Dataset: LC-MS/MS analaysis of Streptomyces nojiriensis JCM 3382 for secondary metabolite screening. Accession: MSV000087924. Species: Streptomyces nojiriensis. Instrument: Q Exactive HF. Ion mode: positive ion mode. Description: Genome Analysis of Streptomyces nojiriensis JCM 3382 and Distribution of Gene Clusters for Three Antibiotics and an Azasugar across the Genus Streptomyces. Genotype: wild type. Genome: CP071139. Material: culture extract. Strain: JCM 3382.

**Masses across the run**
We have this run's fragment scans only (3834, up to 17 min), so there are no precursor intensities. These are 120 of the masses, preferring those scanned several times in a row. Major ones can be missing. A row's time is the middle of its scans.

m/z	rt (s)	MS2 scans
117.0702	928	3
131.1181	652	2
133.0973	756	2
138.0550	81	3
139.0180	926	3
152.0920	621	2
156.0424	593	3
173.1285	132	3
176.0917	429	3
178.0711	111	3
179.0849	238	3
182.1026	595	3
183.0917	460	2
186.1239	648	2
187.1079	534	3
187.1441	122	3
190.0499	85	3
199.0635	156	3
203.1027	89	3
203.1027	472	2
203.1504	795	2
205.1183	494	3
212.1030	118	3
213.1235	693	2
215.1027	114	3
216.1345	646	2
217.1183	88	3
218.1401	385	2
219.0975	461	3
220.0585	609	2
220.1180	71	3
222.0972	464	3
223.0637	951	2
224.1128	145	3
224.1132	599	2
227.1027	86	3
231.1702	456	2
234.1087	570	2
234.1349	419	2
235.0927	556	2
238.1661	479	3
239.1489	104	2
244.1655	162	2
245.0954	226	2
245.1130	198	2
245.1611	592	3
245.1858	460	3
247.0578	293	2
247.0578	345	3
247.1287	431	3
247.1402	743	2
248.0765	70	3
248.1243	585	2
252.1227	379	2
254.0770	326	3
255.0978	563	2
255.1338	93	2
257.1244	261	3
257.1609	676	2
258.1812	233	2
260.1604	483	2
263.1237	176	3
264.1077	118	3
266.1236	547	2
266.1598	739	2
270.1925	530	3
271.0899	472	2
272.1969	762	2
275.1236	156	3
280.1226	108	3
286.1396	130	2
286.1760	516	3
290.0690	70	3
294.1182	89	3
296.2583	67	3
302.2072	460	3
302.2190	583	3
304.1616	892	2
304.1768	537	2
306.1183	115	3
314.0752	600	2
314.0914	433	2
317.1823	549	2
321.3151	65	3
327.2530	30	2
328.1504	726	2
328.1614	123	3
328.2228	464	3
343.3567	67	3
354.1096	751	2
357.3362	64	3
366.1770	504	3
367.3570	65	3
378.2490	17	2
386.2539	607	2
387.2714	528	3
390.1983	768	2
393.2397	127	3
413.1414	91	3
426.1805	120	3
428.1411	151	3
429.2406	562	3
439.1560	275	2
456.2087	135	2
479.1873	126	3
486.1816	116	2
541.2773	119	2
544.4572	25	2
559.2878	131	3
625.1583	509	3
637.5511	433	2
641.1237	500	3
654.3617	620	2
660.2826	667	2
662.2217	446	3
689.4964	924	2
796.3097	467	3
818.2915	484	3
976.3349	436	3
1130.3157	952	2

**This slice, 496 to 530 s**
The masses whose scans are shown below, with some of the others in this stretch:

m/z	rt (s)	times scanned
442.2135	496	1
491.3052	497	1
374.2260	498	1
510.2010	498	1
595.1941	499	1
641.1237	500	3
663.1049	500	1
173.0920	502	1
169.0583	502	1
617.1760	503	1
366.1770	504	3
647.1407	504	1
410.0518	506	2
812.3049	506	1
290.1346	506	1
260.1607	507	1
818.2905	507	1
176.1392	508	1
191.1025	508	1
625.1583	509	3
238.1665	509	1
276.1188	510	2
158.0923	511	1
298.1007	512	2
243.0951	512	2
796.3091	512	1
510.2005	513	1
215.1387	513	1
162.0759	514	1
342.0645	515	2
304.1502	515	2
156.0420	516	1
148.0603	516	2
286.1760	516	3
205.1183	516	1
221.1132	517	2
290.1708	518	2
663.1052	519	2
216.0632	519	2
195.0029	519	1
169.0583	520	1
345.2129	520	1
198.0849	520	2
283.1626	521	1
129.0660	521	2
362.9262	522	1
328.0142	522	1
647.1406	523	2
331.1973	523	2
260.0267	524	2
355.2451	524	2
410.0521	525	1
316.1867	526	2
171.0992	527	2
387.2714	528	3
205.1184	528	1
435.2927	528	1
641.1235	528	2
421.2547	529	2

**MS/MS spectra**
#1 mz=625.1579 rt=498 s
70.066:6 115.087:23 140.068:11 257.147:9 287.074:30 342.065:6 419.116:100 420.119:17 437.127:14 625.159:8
C22H34NaO19+; most likely C22H34O19 as [M+Na]+. No structure assigned. (p = 0.77). Likely class: Organooxygen compounds.
Assigned peaks: 287.074 C10H16NaO8+; 419.116 C15H24NaO12+; 437.127 C15H26NaO13+; 625.159 C22H34NaO19+ precursor
Ranked candidates for C22H34O19 [M+Na]+: Ribocitrin, O=C(O)CCC(CC(=O)O)(OC1OC(CO)C(OC2OC(CO)C(O)C2OC2OC(CO)C(O)C2O)C1O)C(=O)O: 46%; O=C(O)CCC(CC(=O)O)(OC1OC(CO)C(OC2OC(CO)C(O)C2O)C1OC1OC(CO)C(O)C1O)C(=O)O: 18%; not listed: 36%

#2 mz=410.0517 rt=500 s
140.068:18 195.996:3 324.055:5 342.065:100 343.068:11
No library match. Ranked ion formulas (unconfirmed): C15H17NNaO9S+ 0.30.

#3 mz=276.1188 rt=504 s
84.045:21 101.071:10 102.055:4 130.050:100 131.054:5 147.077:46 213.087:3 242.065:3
The ion is C10H18N3O6+. (p = 1.00). Likely class: Carboxylic acids and derivatives.
Assigned peaks: 84.045 C4H6NO+; 101.071 C4H9N2O+; 130.050 C5H8NO3+; 147.077 C5H11N2O3+

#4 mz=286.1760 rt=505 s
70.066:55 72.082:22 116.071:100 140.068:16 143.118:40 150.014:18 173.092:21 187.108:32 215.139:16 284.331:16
C13H24N3O4+; most likely C13H23N3O4 as [M+H]+. No structure assigned. (p = 1.00).
Assigned peaks: 70.066 C4H8N+; 72.082 C4H10N+; 116.071 C5H10NO2+; 143.118 C7H15N2O+; 173.092 C7H13N2O3+; 187.108 C8H15N2O3+ (loss of C5H9NO); 215.139 C10H19N2O3+ (loss of C3H5NO)

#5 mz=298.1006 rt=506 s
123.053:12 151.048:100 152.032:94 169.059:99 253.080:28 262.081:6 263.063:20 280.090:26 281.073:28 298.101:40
Likely gamma-Glutamylglutamine, NC(=O)CCC(NC(=O)CCC(N)C(=O)O)C(=O)O (C10H17N3O6, [M+Na]+). (p = 0.85). Likely class: Carboxylic acids and derivatives.
Assigned peaks: 123.053 C4H8N2NaO+; 151.048 C5H8N2NaO2+; 152.032 C5H7NNaO3+; 169.059 C5H10N2NaO3+; 253.080 C9H14N2NaO5+ (loss of CH3NO); 280.090 C10H15N3NaO5+ (loss of H2O); 298.101 C10H17N3NaO6+ precursor
Ranked candidates for C10H17N3O6 [M+Na]+: gamma-Glutamylglutamine, NC(=O)CCC(NC(=O)CCC(N)C(=O)O)C(=O)O: 85%; not listed: 15%

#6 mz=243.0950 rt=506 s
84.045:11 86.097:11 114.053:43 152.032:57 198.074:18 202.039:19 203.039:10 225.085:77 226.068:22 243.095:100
C8H16N2NaO5+; most likely C8H16N2O5 as [M+Na]+. No structure assigned. (p = 0.94). Likely class: Carboxylic acids and derivatives.
Assigned peaks: 84.045 C4H6NO+; 86.097 C5H12N+; 114.053 C3H9NNaO2+; 152.032 C5H7NNaO3+ (loss of C3H9NO2); 198.074 C7H13NNaO4+ (loss of CH3NO); 225.085 C8H14N2NaO4+ (loss of H2O); 226.068 C8H13NNaO5+ (loss of NH3); 243.095 C8H16N2NaO5+ precursor

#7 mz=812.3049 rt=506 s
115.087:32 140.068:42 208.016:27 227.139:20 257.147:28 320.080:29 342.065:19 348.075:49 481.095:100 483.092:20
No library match. No formula scored well. By mass alone: 115.087 C5H11N2O+.

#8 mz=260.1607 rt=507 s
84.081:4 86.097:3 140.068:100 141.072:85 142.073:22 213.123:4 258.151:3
The ion is C11H22N3O4+. A better scan would help confirm this. Much of the strong signal is not assigned to this ion.

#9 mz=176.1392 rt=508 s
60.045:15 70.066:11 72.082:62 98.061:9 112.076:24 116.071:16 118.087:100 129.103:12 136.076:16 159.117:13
C7H18N3O2+; most likely C7H17N3O2 as [M+H]+. No structure assigned. (p = 0.83). Likely class: Carboxylic acids and derivatives.
Assigned peaks: 60.045 C2H6NO+; 70.066 C4H8N+; 72.082 C4H10N+; 98.061 C5H8NO+; 112.076 C6H10NO+; 116.071 C5H10NO2+ (loss of C2H8N2); 118.087 C5H12NO2+ (loss of C2H6N2); 129.103 C6H13N2O+ (loss of CH5NO)

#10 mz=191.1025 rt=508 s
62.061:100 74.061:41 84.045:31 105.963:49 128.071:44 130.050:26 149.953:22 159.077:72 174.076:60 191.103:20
C7H15N2O4+; most likely C7H14N2O4 as [M+H]+. No structure assigned. (p = 0.85).
Assigned peaks: 62.061 C2H8NO+; 74.061 C3H8NO+; 84.045 C4H6NO+; 128.071 C6H10NO2+ (loss of CH5NO2); 130.050 C5H8NO3+ (loss of C2H7NO); 159.077 C6H11N2O3+ (loss of CH4O); 174.076 C7H12NO4+ (loss of NH3); 191.103 C7H15N2O4+ precursor

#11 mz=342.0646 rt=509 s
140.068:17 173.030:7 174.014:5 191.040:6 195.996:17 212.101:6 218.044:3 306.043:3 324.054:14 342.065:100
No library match. No formula scored well. Precursor loses H2O to 324.054, 2 H2O to 306.043.

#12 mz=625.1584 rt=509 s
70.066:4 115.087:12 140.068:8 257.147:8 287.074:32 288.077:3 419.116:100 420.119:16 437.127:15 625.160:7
C22H34NaO19+; most likely C22H34O19 as [M+Na]+. No structure assigned. (p = 0.79). Likely class: Organooxygen compounds.
Assigned peaks: 287.074 C10H16NaO8+; 419.116 C15H24NaO12+; 437.127 C15H26NaO13+; 625.160 C22H34NaO19+ precursor
Ranked candidates for C22H34O19 [M+Na]+: Ribocitrin, O=C(O)CCC(CC(=O)O)(OC1OC(CO)C(OC2OC(CO)C(O)C2OC2OC(CO)C(O)C2O)C1O)C(=O)O: 46%; O=C(O)CCC(CC(=O)O)(OC1OC(CO)C(OC2OC(CO)C(O)C2O)C1OC1OC(CO)C(O)C1O)C(=O)O: 18%; not listed: 36%

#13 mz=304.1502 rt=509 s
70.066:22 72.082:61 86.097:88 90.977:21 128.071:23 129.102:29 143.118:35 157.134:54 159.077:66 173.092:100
Best ion formula, uncertain: C12H22N3O6+. (p = 0.58).
Assigned peaks: 70.066 C4H8N+; 72.082 C4H10N+; 86.097 C5H12N+; 128.071 C6H10NO2+; 129.102 C6H13N2O+; 143.118 C7H15N2O+; 157.134 C8H17N2O+; 159.077 C6H11N2O3+; 173.092 C7H13N2O3+

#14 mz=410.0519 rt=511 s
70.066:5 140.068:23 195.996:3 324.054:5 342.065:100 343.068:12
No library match. Ranked ion formulas (unconfirmed): C15H17NNaO9S+ 0.33.

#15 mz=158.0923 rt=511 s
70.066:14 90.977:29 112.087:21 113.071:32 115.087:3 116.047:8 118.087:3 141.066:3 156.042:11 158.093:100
The ion is C6H12N3O2+. (p = 0.99).
Assigned peaks: 70.066 C4H8N+ (loss of C2H4N2O2); 112.087 C5H10N3+ (loss of CH2O2); 113.071 C5H9N2O+ (loss of CH3NO); 115.087 C5H11N2O+ (loss of HNCO); 118.087 C5H12NO2+ (loss of CN2); 141.066 C6H9N2O2+ (loss of NH3); 158.093 C6H12N3O2+ precursor

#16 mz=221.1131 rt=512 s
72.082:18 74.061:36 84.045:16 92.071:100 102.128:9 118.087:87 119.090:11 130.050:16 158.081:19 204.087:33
Elutes with scan 6, and the two masses fit one molecule, C8H16N2O5, as [M+Na]+ there and [M+H]+ here. The ion is then C8H17N2O5+.
Assigned peaks: 72.082 C4H10N+; 74.061 C3H8NO+; 84.045 C4H6NO+; 92.071 C3H10NO2+; 102.128 C6H16N+; 118.087 C5H12NO2+; 130.050 C5H8NO3+ (loss of C3H9NO2); 158.081 C7H12NO3+ (loss of CH5NO2); 204.087 C8H14NO5+ (loss of NH3)

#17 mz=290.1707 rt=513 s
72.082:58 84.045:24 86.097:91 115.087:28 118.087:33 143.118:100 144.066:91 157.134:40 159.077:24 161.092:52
Best ion formula, uncertain: C12H24N3O5+. The call may need more than this one scan. (p = 0.55).
Assigned peaks: 72.082 C4H10N+; 84.045 C4H6NO+; 86.097 C5H12N+; 115.087 C5H11N2O+; 118.087 C5H12NO2+; 143.118 C7H15N2O+; 144.066 C6H10NO3+; 157.134 C8H17N2O+; 159.077 C6H11N2O3+; 161.092 C6H13N2O3+

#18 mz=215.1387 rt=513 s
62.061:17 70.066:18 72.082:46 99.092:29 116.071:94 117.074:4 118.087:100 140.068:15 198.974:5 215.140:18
C10H19N2O3+; most likely C10H18N2O3 as [M+H]+. No structure assigned. (p = 0.84). Likely class: Carboxylic acids and derivatives.
Assigned peaks: 62.061 C2H8NO+; 70.066 C4H8N+; 72.082 C4H10N+; 99.092 C5H11N2+; 116.071 C5H10NO2+ (loss of C5H9NO); 118.087 C5H12NO2+ (loss of C5H7NO); 215.140 C10H19N2O3+ precursor

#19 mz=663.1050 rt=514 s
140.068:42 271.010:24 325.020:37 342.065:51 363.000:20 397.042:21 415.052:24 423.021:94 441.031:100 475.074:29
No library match. No formula scored well.

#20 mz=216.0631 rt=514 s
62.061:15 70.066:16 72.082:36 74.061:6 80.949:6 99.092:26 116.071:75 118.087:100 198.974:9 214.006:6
[M+H]+ of C5H14NO6P; a weak lead is glycerol-3-phosphoethanolamine, NCCOP(=O)(O)OCC(O)CO or something close to it. (p = 0.51).
Assigned peaks: 62.061 C2H8NO+; 70.066 C4H8N+; 72.082 C4H10N+; 74.061 C3H8NO+; 116.071 C5H10NO2+; 118.087 C5H12NO2+ (loss of H3PO4)
Ranked candidates for C5H14NO6P [M+H]+: glycerol-3-phosphoethanolamine, NCCOP(=O)(O)OCC(O)CO: 33%; not listed: 67%

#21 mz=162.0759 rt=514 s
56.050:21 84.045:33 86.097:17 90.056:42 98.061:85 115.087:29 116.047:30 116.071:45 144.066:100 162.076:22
The ion is C6H12NO4+. Possibly formed in the source. (p = 1.00).
Assigned peaks: 56.050 C3H6N+; 84.045 C4H6NO+ (loss of C2H6O3); 90.056 C3H8NO2+ (loss of C3H4O2); 98.061 C5H8NO+ (loss of CH2O2 + H2O); 116.071 C5H10NO2+ (loss of CH2O2); 144.066 C6H10NO3+ (loss of H2O); 162.076 C6H12NO4+ precursor

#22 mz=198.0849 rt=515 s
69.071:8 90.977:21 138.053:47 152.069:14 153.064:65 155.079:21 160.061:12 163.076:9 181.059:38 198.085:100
Likely Citrulline, NC(=O)NCCCC(N)C(=O)O (C6H13N3O3, [M+Na]+). (p = 0.82). Likely class: Carboxylic acids and derivatives.
Assigned peaks: 69.071 C5H9+; 138.053 C5H9NNaO2+ (loss of CH4N2O); 153.064 C5H10N2NaO2+ (loss of CH3NO); 155.079 C5H12N2NaO2+ (loss of HNCO); 181.059 C6H10N2NaO3+ (loss of NH3); 198.085 C6H13N3NaO3+ precursor
Ranked candidates for C6H13N3O3 [M+Na]+: Citrulline, NC(=O)NCCCC(N)C(=O)O: 82%; not listed: 18%

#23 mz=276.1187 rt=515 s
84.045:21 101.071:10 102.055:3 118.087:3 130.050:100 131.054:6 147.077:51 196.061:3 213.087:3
The ion is C10H18N3O6+. (p = 1.00). Likely class: Carboxylic acids and derivatives.
Assigned peaks: 84.045 C4H6NO+; 101.071 C4H9N2O+; 130.050 C5H8NO3+; 147.077 C5H11N2O3+

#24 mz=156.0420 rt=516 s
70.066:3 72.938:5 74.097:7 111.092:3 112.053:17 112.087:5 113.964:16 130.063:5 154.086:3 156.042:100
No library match. No formula scored well. Precursor loses CO2 to 112.053.

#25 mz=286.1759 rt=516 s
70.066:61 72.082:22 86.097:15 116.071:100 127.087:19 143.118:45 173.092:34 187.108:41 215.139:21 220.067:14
C13H24N3O4+; most likely C13H23N3O4 as [M+H]+. No structure assigned. (p = 0.90).
Assigned peaks: 70.066 C4H8N+; 72.082 C4H10N+; 86.097 C5H12N+; 116.071 C5H10NO2+; 127.087 C6H11N2O+; 143.118 C7H15N2O+; 173.092 C7H13N2O3+; 187.108 C8H15N2O3+ (loss of C5H9NO); 215.139 C10H19N2O3+ (loss of C3H5NO)

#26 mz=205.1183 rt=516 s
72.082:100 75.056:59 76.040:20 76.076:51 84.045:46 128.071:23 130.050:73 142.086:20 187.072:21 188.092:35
C8H17N2O4+; most likely C8H16N2O4 as [M+H]+. No structure assigned. (p = 0.98). Likely class: Carboxylic acids and derivatives.
Assigned peaks: 72.082 C4H10N+; 75.056 C2H7N2O+; 76.040 C2H6NO2+; 76.076 C3H10NO+; 84.045 C4H6NO+; 128.071 C6H10NO2+ (loss of C2H7NO2); 130.050 C5H8NO3+ (loss of C3H9NO); 142.086 C7H12NO2+ (loss of CH5NO2); 188.092 C8H14NO4+ (loss of NH3)
Ranked candidates for C8H16N2O4 [M+H]+: CC(CO)NC(CCC(N)=O)C(=O)O: 13%; gamma-glutamyl-alaninol, CC(CO)NC(=O)CCC(N)C(=O)O: 12%; not listed: 75%

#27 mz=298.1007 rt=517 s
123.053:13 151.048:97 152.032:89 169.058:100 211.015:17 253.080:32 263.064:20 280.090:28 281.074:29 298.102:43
Likely gamma-Glutamylglutamine, NC(=O)CCC(NC(=O)CCC(N)C(=O)O)C(=O)O (C10H17N3O6, [M+Na]+). (p = 0.84). Likely class: Carboxylic acids and derivatives.
Assigned peaks: 123.053 C4H8N2NaO+; 151.048 C5H8N2NaO2+; 152.032 C5H7NNaO3+; 169.058 C5H10N2NaO3+; 253.080 C9H14N2NaO5+ (loss of CH3NO); 280.090 C10H15N3NaO5+ (loss of H2O); 298.102 C10H17N3NaO6+ precursor
Ranked candidates for C10H17N3O6 [M+Na]+: gamma-Glutamylglutamine, NC(=O)CCC(NC(=O)CCC(N)C(=O)O)C(=O)O: 84%; not listed: 16%

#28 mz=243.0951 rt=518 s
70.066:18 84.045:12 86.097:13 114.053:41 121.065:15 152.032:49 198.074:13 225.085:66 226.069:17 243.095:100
C8H16N2NaO5+; most likely C8H16N2O5 as [M+Na]+. No structure assigned. (p = 0.95). Likely class: Carboxylic acids and derivatives.
Assigned peaks: 70.066 C4H8N+; 84.045 C4H6NO+; 86.097 C5H12N+; 114.053 C3H9NNaO2+; 121.065 C8H9O+; 152.032 C5H7NNaO3+ (loss of C3H9NO2); 198.074 C7H13NNaO4+ (loss of CH3NO); 225.085 C8H14N2NaO4+ (loss of H2O); 226.069 C8H13NNaO5+ (loss of NH3); 243.095 C8H16N2NaO5+ precursor

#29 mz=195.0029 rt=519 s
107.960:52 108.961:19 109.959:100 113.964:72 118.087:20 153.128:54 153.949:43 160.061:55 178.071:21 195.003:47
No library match. No formula scored well.

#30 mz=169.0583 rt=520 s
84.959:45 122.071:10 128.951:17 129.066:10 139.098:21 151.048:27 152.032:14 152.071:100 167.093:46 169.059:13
Best ion formula, uncertain: C5H10N2NaO3+. The call may need more than this one scan. Much of the strong signal is not assigned to this ion.

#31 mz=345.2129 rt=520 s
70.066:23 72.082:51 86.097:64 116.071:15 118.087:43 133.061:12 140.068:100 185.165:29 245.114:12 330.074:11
Best ion formula, uncertain: C15H29N4O5+. The call may need more than this one scan. (p = 0.62).
Assigned peaks: 70.066 C4H8N+; 72.082 C4H10N+; 86.097 C5H12N+; 116.071 C5H10NO2+; 118.087 C5H12NO2+; 133.061 C4H9N2O3+; 185.165 C10H21N2O+; 245.114 C10H17N2O5+

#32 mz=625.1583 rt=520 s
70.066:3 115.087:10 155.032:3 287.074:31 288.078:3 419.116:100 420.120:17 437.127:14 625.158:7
C22H34NaO19+; most likely C22H34O19 as [M+Na]+. No structure assigned. (p = 0.80). Likely class: Organooxygen compounds.
Assigned peaks: 287.074 C10H16NaO8+; 419.116 C15H24NaO12+; 437.127 C15H26NaO13+; 625.158 C22H34NaO19+ precursor
Ranked candidates for C22H34O19 [M+Na]+: Ribocitrin, O=C(O)CCC(CC(=O)O)(OC1OC(CO)C(OC2OC(CO)C(O)C2OC2OC(CO)C(O)C2O)C1O)C(=O)O: 46%; O=C(O)CCC(CC(=O)O)(OC1OC(CO)C(OC2OC(CO)C(O)C2O)C1OC1OC(CO)C(O)C1O)C(=O)O: 18%; not listed: 36%

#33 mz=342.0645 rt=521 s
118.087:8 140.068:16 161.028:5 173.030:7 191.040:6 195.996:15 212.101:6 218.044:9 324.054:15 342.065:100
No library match. No formula scored well. Precursor loses H2O to 324.054. By mass alone: 118.087 C5H12NO2+.

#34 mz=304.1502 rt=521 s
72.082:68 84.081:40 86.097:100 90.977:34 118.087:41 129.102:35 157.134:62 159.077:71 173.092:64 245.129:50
Best ion formula, uncertain: C12H22N3O6+. The call may need more than this one scan. (p = 0.75).
Assigned peaks: 72.082 C4H10N+; 84.081 C5H10N+; 86.097 C5H12N+; 118.087 C5H12NO2+; 129.102 C6H13N2O+; 157.134 C8H17N2O+; 159.077 C6H11N2O3+; 173.092 C7H13N2O3+

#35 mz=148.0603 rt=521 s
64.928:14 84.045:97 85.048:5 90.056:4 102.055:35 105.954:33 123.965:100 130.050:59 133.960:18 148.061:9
glutamic acid, NC(CCC(=O)O)C(=O)O; C5H9NO4, [M+H]+. No standard was run. (p = 0.94). Likely class: Carboxylic acids and derivatives.
Assigned peaks: 84.045 C4H6NO+ (loss of CH2O2 + H2O); 102.055 C4H8NO2+ (loss of CH2O2); 130.050 C5H8NO3+ (loss of H2O); 148.061 C5H10NO4+ precursor
Ranked candidates for C5H9NO4 [M+H]+: glutamic acid, NC(CCC(=O)O)C(=O)O: 94%; not listed: 6%

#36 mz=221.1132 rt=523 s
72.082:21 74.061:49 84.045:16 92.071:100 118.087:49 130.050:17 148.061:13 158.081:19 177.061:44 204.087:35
This mass peaks at the same time as that of scan 6, and the two masses fit one molecule, C8H16N2O5, as [M+Na]+ there and [M+H]+ here. That would make the ion C8H17N2O5+.
Assigned peaks: 72.082 C4H10N+; 74.061 C3H8NO+; 84.045 C4H6NO+; 92.071 C3H10NO2+; 118.087 C5H12NO2+; 130.050 C5H8NO3+ (loss of C3H9NO2); 148.061 C5H10NO4+ (loss of C3H7NO); 158.081 C7H12NO3+ (loss of CH5NO2); 204.087 C8H14NO5+ (loss of NH3)

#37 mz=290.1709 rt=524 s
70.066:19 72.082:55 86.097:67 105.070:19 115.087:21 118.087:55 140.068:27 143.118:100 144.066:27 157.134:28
Best ion formula, uncertain: C12H24N3O5+. (p = 0.59).
Assigned peaks: 70.066 C4H8N+; 72.082 C4H10N+; 86.097 C5H12N+; 105.070 C8H9+; 115.087 C5H11N2O+; 118.087 C5H12NO2+; 143.118 C7H15N2O+; 144.066 C6H10NO3+; 157.134 C8H17N2O+
Ranked candidates for C12H23N3O5 [M+H]+: Gly-Ile-Thr, CCC(C)C(NC(=O)CN)C(=O)NC(C(=O)O)C(C)O: 14%; Leu-Gly-Thr, CC(C)CC(N)C(=O)NCC(=O)NC(C(=O)O)C(C)O: 8%; Ala-Val-Thr, CC(N)C(=O)NC(C(=O)NC(C(=O)O)C(C)O)C(C)C: 6%; Val-Ala-Thr, CC(NC(=O)C(N)C(C)C)C(=O)NC(C(=O)O)C(C)O: 6%; Thr-Ala-Val, CC(NC(=O)C(N)C(C)O)C(=O)NC(C(=O)O)C(C)C: 6%; not listed: 60%

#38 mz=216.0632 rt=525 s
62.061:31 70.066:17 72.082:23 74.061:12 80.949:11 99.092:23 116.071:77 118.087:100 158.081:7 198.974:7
[M+H]+ of C5H14NO6P; a weak lead is glycerol-3-phosphoethanolamine, NCCOP(=O)(O)OCC(O)CO or something close to it. (p = 0.51).
Assigned peaks: 62.061 C2H8NO+; 70.066 C4H8N+; 72.082 C4H10N+; 74.061 C3H8NO+; 116.071 C5H10NO2+; 118.087 C5H12NO2+ (loss of H3PO4)
Ranked candidates for C5H14NO6P [M+H]+: glycerol-3-phosphoethanolamine, NCCOP(=O)(O)OCC(O)CO: 33%; not listed: 67%

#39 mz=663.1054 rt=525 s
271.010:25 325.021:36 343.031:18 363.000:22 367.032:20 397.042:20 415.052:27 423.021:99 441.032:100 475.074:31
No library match. No formula scored well.

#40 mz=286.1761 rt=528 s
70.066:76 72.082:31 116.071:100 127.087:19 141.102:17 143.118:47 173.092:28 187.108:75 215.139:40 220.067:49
C13H24N3O4+; most likely C13H23N3O4 as [M+H]+. No structure assigned. (p = 0.92).
Assigned peaks: 70.066 C4H8N+; 72.082 C4H10N+; 116.071 C5H10NO2+; 127.087 C6H11N2O+; 141.102 C7H13N2O+; 143.118 C7H15N2O+; 173.092 C7H13N2O3+; 187.108 C8H15N2O3+ (loss of C5H9NO); 215.139 C10H19N2O3+ (loss of C3H5NO)

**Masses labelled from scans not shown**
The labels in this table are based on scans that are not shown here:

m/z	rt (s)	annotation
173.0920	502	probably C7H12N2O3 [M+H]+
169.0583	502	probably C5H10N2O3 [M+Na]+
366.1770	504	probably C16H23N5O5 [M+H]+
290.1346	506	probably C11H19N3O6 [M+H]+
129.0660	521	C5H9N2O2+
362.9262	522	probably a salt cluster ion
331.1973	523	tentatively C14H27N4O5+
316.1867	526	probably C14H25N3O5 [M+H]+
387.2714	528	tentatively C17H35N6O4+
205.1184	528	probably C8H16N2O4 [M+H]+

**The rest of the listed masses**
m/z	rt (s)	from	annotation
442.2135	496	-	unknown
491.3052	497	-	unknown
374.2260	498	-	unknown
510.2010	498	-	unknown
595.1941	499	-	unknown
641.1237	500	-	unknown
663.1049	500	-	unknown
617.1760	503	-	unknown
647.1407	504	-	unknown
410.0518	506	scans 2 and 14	unknown
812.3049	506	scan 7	unknown
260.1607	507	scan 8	probably C11H22N3O4+ (the spectrum may be mixed)
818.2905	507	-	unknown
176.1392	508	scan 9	probably C7H17N3O2 [M+H]+
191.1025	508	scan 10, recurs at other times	probably C7H14N2O4 [M+H]+ (perhaps background, or a peak's tail)
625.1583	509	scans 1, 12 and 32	probably C22H34O19 [M+Na]+
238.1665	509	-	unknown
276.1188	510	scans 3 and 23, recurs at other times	C10H18N3O6+ (perhaps background, or a peak's tail)
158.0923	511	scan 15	C6H12N3O2+
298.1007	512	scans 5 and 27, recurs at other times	likely gamma-Glutamylglutamine, C10H17N3O6 [M+Na]+ (perhaps background, or a peak's tail)
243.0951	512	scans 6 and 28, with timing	probably [M+Na]+ of the molecule that gives 221.1132 (C8H16N2O5)
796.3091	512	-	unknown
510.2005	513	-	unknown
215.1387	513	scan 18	probably C10H18N2O3 [M+H]+
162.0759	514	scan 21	C6H12NO4+
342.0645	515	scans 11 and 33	unknown
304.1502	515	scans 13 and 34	tentatively C12H22N3O6+
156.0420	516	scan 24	unknown
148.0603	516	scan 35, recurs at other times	glutamic acid, C5H9NO4 [M+H]+ (perhaps background, or a peak's tail)
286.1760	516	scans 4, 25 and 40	probably C13H23N3O4 [M+H]+
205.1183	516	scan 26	probably C8H16N2O4 [M+H]+
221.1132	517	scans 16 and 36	probably C8H16N2O5 [M+H]+
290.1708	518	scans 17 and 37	tentatively C12H24N3O5+
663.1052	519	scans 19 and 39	unknown
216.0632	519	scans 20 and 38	tentatively glycerol-3-phosphoethanolamine or an isomer, C5H14NO6P [M+H]+
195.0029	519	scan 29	unknown
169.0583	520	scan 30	tentatively C5H10N2NaO3+ (the spectrum may be mixed)
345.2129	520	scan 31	tentatively C15H29N4O5+
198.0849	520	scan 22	likely Citrulline, C6H13N3O3 [M+Na]+
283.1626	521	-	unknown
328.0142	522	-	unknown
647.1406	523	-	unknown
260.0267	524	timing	probably [M+2Na-H]+ of the molecule that gives 216.0632 (tentatively glycerol-3-phosphoethanolamine or an isomer)
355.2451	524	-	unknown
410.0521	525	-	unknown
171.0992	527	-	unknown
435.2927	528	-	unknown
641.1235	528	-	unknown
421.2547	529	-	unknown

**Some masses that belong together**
- At 517 s, 2 masses probably come from one molecule, C8H16N2O5: 221.1132 [M+H]+ and 243.0951 [M+Na]+.
- At 519 s, 2 masses probably come from one molecule, tentatively glycerol-3-phosphoethanolamine or an isomer (C5H14NO6P): 216.0632 [M+H]+ and 260.0267 [M+2Na-H]+.